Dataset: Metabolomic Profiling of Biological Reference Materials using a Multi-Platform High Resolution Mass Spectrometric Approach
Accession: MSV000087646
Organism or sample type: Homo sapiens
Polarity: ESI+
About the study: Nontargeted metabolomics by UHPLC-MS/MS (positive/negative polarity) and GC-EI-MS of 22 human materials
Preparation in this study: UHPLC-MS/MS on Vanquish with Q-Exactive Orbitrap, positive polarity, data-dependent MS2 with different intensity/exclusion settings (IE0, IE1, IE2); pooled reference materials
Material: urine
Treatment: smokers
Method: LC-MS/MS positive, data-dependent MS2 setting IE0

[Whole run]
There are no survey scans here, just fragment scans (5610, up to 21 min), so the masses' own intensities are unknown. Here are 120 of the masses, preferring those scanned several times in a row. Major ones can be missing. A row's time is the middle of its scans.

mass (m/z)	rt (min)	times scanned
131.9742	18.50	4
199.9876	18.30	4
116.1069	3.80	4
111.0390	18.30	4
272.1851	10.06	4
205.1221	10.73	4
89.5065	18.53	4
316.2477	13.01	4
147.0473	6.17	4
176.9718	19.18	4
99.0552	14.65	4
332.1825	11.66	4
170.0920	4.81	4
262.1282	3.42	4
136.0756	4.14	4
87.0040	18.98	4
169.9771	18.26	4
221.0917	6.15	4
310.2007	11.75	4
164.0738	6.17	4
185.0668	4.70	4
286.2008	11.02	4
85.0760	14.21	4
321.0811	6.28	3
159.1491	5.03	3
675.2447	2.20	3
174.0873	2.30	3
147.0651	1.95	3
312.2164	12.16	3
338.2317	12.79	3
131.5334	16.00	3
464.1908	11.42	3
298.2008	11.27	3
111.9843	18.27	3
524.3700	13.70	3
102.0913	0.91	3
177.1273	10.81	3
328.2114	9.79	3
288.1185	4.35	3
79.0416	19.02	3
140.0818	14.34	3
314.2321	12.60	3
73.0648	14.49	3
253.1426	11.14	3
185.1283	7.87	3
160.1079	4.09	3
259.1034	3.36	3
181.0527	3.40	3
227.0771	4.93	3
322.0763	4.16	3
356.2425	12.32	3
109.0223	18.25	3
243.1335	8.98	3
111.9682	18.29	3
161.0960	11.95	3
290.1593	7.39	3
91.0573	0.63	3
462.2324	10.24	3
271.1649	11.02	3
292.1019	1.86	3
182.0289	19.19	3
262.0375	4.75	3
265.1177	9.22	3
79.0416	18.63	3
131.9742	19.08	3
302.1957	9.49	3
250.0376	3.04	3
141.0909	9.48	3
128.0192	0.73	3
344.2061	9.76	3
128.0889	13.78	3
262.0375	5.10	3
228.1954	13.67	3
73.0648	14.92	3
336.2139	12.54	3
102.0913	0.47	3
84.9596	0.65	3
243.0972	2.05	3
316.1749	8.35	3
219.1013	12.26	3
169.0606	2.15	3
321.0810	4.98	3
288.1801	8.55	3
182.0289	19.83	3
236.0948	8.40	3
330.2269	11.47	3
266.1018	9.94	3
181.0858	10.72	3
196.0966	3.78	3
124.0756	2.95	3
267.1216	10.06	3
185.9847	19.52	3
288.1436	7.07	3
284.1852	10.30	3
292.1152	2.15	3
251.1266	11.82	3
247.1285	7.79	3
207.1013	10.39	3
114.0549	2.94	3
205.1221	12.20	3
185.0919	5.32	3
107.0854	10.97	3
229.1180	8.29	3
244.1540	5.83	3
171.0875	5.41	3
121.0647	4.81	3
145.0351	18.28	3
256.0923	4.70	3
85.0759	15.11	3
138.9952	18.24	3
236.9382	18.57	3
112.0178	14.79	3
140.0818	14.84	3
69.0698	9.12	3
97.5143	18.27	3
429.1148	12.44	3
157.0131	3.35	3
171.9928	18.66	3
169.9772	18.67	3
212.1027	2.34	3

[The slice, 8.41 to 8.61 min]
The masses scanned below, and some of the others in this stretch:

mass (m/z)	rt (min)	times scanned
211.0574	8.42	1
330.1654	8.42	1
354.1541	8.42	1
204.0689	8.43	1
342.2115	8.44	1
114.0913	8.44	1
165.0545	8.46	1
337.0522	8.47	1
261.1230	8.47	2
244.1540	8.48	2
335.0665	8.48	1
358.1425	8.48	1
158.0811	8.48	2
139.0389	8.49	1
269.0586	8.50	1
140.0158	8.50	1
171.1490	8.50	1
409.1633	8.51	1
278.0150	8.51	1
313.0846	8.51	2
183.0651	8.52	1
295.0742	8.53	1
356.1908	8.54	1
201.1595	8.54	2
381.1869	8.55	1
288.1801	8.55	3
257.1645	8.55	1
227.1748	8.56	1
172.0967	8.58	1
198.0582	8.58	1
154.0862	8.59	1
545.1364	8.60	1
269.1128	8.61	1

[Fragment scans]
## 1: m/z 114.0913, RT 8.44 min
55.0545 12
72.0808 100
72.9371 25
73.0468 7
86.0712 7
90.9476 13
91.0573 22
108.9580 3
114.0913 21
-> Likely formula C6H11NO ([M+H]+, ion C6H12NO+). A better scan would help confirm this.
Ranked candidates:
Caprolactam, OC1=NCCCCC1 as [M+H]+ 34%
Leucine, CC(C)CC(N)C(=O)O as [M+H-H2O]+ 5%
Aminocaproic acid, NCCCCCC(=O)O as [M+H-H2O]+ 4%
none of these 57%

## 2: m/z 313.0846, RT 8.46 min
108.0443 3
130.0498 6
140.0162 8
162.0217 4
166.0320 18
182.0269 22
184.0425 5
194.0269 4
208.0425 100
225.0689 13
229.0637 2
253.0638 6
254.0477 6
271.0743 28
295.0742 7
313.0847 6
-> Likely Acetaminophen mercapturate, CC(=O)Nc1ccc(O)c(SCC(NC(C)=O)C(=O)O)c1 (C13H16N2O5S, [M+H]+).
Ranked candidates for C13H16N2O5S [M+H]+:
Acetaminophen mercapturate, CC(=O)Nc1ccc(O)c(SCC(NC(C)=O)C(=O)O)c1 75%
none of these 25%

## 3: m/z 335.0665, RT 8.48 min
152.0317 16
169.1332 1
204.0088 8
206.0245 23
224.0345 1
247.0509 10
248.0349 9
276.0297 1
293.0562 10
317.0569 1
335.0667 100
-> Appears at about the same time as scan 2, and together they fit one molecule, C13H16N2O5S, as [M+H]+ there and [M+Na]+ here. Likely Acetaminophen mercapturate, CC(=O)Nc1ccc(O)c(SCC(NC(C)=O)C(=O)O)c1 (C13H16N2O5S, [M+Na]+). Likely class: Carboxylic acids and derivatives.
Ranked candidates for C13H16N2O5S [M+Na]+:
Acetaminophen mercapturate, CC(=O)Nc1ccc(O)c(SCC(NC(C)=O)C(=O)O)c1 73%
none of these 27%

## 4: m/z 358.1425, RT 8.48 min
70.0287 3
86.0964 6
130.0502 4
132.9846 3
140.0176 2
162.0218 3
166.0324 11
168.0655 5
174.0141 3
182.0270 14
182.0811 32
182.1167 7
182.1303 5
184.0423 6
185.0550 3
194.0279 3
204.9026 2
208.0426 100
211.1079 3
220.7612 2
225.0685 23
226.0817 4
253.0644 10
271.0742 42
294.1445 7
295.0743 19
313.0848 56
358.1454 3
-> Formula candidates: C15H24N3O5S+, score 0.52. If right, neutral C15H23N3O5S, [M+H]+. Neutral losses: C2H7N to 313.0848. Fragments with one fitting formula: 86.0964 C5H12N+.

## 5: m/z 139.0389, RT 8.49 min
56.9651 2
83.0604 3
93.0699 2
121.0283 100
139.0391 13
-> [M+H]+ of C7H6O3; best candidate, uncertain: Salicylic acid, O=C(O)c1ccccc1O.
Ranked candidates for C7H6O3 [M+H]+:
Salicylic acid, O=C(O)c1ccccc1O 56%
4-oxocyclohexa-1,5-diene-1-carboxylic acid, O=C1C=CC(C(=O)O)=CC1 4%
none of these 40%

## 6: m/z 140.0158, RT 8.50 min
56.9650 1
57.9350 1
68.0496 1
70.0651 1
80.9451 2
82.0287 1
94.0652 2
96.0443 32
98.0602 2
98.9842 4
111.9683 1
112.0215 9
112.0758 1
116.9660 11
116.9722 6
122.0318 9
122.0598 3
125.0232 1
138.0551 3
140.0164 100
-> Best ion formula, uncertain: C6H6NOS+.

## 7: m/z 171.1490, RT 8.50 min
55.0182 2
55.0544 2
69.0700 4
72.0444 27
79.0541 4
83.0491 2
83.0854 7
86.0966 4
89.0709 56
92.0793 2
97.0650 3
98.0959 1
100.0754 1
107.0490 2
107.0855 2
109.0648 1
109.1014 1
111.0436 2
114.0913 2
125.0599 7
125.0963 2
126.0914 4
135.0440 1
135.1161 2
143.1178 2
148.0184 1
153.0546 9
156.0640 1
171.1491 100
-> Tentatively 3-Cyclohexyl-1,1-dimethylurea, CN(C)C(=O)NC1CCCCC1 or a related isomer (C9H18N2O, [M+H]+).
Ranked candidates for C9H18N2O [M+H]+:
3-Cyclohexyl-1,1-dimethylurea, CN(C)C(=O)NC1CCCCC1 31%
none of these 69%

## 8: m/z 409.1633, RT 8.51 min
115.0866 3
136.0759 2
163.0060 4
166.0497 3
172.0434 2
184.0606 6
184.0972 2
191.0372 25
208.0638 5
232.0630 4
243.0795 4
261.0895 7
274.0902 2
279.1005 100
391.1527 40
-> Likely formula C16H28N2O8S ([M+H]+, ion C16H29N2O8S+). A better scan would help confirm this.

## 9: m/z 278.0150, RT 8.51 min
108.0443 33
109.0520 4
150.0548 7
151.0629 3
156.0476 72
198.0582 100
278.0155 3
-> [M+H]+ of C9H11NO5S2; best candidate, uncertain: 3-(methylthio)acetaminophen sulfate, CSc1cc(NC(C)=O)ccc1OS(=O)(=O)O.
Ranked candidates for C9H11NO5S2 [M+H]+:
3-(methylthio)acetaminophen sulfate, CSc1cc(NC(C)=O)ccc1OS(=O)(=O)O 58%
none of these 42%

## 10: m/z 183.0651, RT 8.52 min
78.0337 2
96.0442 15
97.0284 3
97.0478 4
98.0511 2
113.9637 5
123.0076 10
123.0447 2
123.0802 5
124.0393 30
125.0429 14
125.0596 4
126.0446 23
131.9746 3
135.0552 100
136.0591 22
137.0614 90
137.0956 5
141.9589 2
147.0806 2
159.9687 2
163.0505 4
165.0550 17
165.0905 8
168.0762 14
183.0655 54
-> Likely formula C9H10O4 ([M+H]+, ion C9H11O4+).

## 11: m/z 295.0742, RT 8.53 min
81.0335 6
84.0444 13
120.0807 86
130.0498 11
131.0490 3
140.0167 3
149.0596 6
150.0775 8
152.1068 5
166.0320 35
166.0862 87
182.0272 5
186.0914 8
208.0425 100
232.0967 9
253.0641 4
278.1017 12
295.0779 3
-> Appears at about the same time as scan 2, and the two masses fit one molecule, C13H16N2O5S, as [M+H]+ there and [M+H-H2O]+ here. So this ion is probably C13H15N2O4S+.

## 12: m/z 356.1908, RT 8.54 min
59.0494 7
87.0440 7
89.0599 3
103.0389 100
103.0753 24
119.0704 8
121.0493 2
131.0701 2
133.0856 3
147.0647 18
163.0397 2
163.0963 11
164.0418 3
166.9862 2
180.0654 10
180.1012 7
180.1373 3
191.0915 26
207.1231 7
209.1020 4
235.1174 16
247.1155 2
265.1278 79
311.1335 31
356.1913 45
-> [M+NH4]+ of C14H26O9; best candidate, uncertain: CCOC(=O)COCCOCCOCCOCCOCC(=O)O.
Ranked candidates for C14H26O9 [M+NH4]+:
CCOC(=O)COCCOCCOCCOCCOCC(=O)O 70%
none of these 30%

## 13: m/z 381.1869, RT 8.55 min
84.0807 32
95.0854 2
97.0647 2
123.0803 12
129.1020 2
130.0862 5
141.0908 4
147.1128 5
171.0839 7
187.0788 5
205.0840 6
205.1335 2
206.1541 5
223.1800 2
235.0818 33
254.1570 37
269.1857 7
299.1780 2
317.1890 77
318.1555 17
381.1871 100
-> Formula candidates: C16H33N2O4S2+, score 0.77. If right, neutral C16H32N2O4S2, [M+H]+. Fragments with one fitting formula: 147.1128 C6H15N2O2+, 130.0862 C6H12NO2+, 123.0803 C8H11O+, 84.0807 C5H10N+.

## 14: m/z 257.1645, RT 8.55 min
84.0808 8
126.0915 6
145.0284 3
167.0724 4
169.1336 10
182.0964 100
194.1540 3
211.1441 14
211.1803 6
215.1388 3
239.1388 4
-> Tentatively N-methyl-2-(1-phenyl-1-pyridin-2-ylethoxy)ethanamine, CNCCOC(C)(c1ccccc1)c1ccccn1 or a related isomer (C16H20N2O, [M+H]+).
Ranked candidates for C16H20N2O [M+H]+:
N-methyl-2-(1-phenyl-1-pyridin-2-ylethoxy)ethanamine, CNCCOC(C)(c1ccccc1)c1ccccn1 39%
CC(OCCCN)(c1ccccc1)c1ccccn1 (in silico) 3%
none of these 58%

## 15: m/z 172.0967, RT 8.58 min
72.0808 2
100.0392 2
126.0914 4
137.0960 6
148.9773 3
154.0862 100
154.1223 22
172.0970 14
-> Likely formula C8H13NO3 ([M+H]+, ion C8H14NO3+).
Ranked candidates for C8H13NO3 [M+H]+:
4-oxo-4-pyrrolidin-1-ylbutanoic acid, O=C(O)CCC(=O)N1CCCC1 16%
4-(2-oxopyrrolidin-1-yl)butanoic acid, O=C(O)CCCN1CCCC1=O 4%
none of these 80%

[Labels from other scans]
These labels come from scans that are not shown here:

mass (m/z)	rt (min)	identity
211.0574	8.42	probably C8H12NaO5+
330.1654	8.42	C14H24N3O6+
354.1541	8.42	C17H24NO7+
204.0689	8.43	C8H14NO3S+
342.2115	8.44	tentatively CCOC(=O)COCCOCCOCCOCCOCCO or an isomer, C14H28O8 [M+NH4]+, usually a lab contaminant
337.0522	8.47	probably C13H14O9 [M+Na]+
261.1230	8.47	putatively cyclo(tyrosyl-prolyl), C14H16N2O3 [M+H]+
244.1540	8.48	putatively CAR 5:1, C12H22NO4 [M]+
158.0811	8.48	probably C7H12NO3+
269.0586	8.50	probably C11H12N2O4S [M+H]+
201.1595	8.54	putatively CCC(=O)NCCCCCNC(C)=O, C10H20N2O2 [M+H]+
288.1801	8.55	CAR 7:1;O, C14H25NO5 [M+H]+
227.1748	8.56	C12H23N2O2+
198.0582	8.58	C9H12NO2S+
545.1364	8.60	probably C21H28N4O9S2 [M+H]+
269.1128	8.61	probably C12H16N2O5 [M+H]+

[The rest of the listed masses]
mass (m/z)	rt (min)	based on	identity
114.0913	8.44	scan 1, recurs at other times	probably C6H11NO [M+H]+ (perhaps background, or a peak's tail)
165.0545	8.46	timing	probably [M+H-H2O]+ of the molecule that gives 183.0651 (C9H10O4)
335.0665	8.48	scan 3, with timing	probably [M+Na]+ of the molecule that gives 313.0846 (likely Acetaminophen mercapturate)
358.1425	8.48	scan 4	unknown
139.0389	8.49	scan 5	tentatively Salicylic acid, C7H6O3 [M+H]+
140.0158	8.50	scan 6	tentatively C6H6NOS+
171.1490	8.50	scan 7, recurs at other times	tentatively 3-Cyclohexyl-1,1-dimethylurea or an isomer, C9H18N2O [M+H]+ (perhaps background, or a peak's tail)
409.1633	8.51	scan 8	probably C16H28N2O8S [M+H]+
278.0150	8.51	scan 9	tentatively 3-(methylthio)acetaminophen sulfate, C9H11NO5S2 [M+H]+
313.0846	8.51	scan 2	likely Acetaminophen mercapturate, C13H16N2O5S [M+H]+
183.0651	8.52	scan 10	probably C9H10O4 [M+H]+
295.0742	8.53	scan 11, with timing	probably [M+H-H2O]+ of the molecule that gives 313.0846 (likely Acetaminophen mercapturate)
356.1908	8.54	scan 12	tentatively CCOC(=O)COCCOCCOCCOCCOCC(=O)O, C14H26O9 [M+NH4]+, usually a lab contaminant
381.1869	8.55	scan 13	unknown
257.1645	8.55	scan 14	tentatively N-methyl-2-(1-phenyl-1-pyridin-2-ylethoxy)ethanamine or an isomer, C16H20N2O [M+H]+
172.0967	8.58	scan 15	probably C8H13NO3 [M+H]+
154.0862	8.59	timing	probably [M+H-H2O]+ of the molecule that gives 172.0967 (C8H13NO3)

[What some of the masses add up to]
- At 8.51 min, 3 masses probably come from one molecule, likely Acetaminophen mercapturate (C13H16N2O5S): 313.0846 [M+H]+, 335.0665 [M+Na]+ and 295.0742 [M+H-H2O]+.
- At 8.52 min, 2 masses probably come from one molecule, C9H10O4: 183.0651 [M+H]+ and 165.0545 [M+H-H2O]+.
- At 8.58 min, 2 masses probably come from one molecule, C8H13NO3: 172.0967 [M+H]+ and 154.0862 [M+H-H2O]+.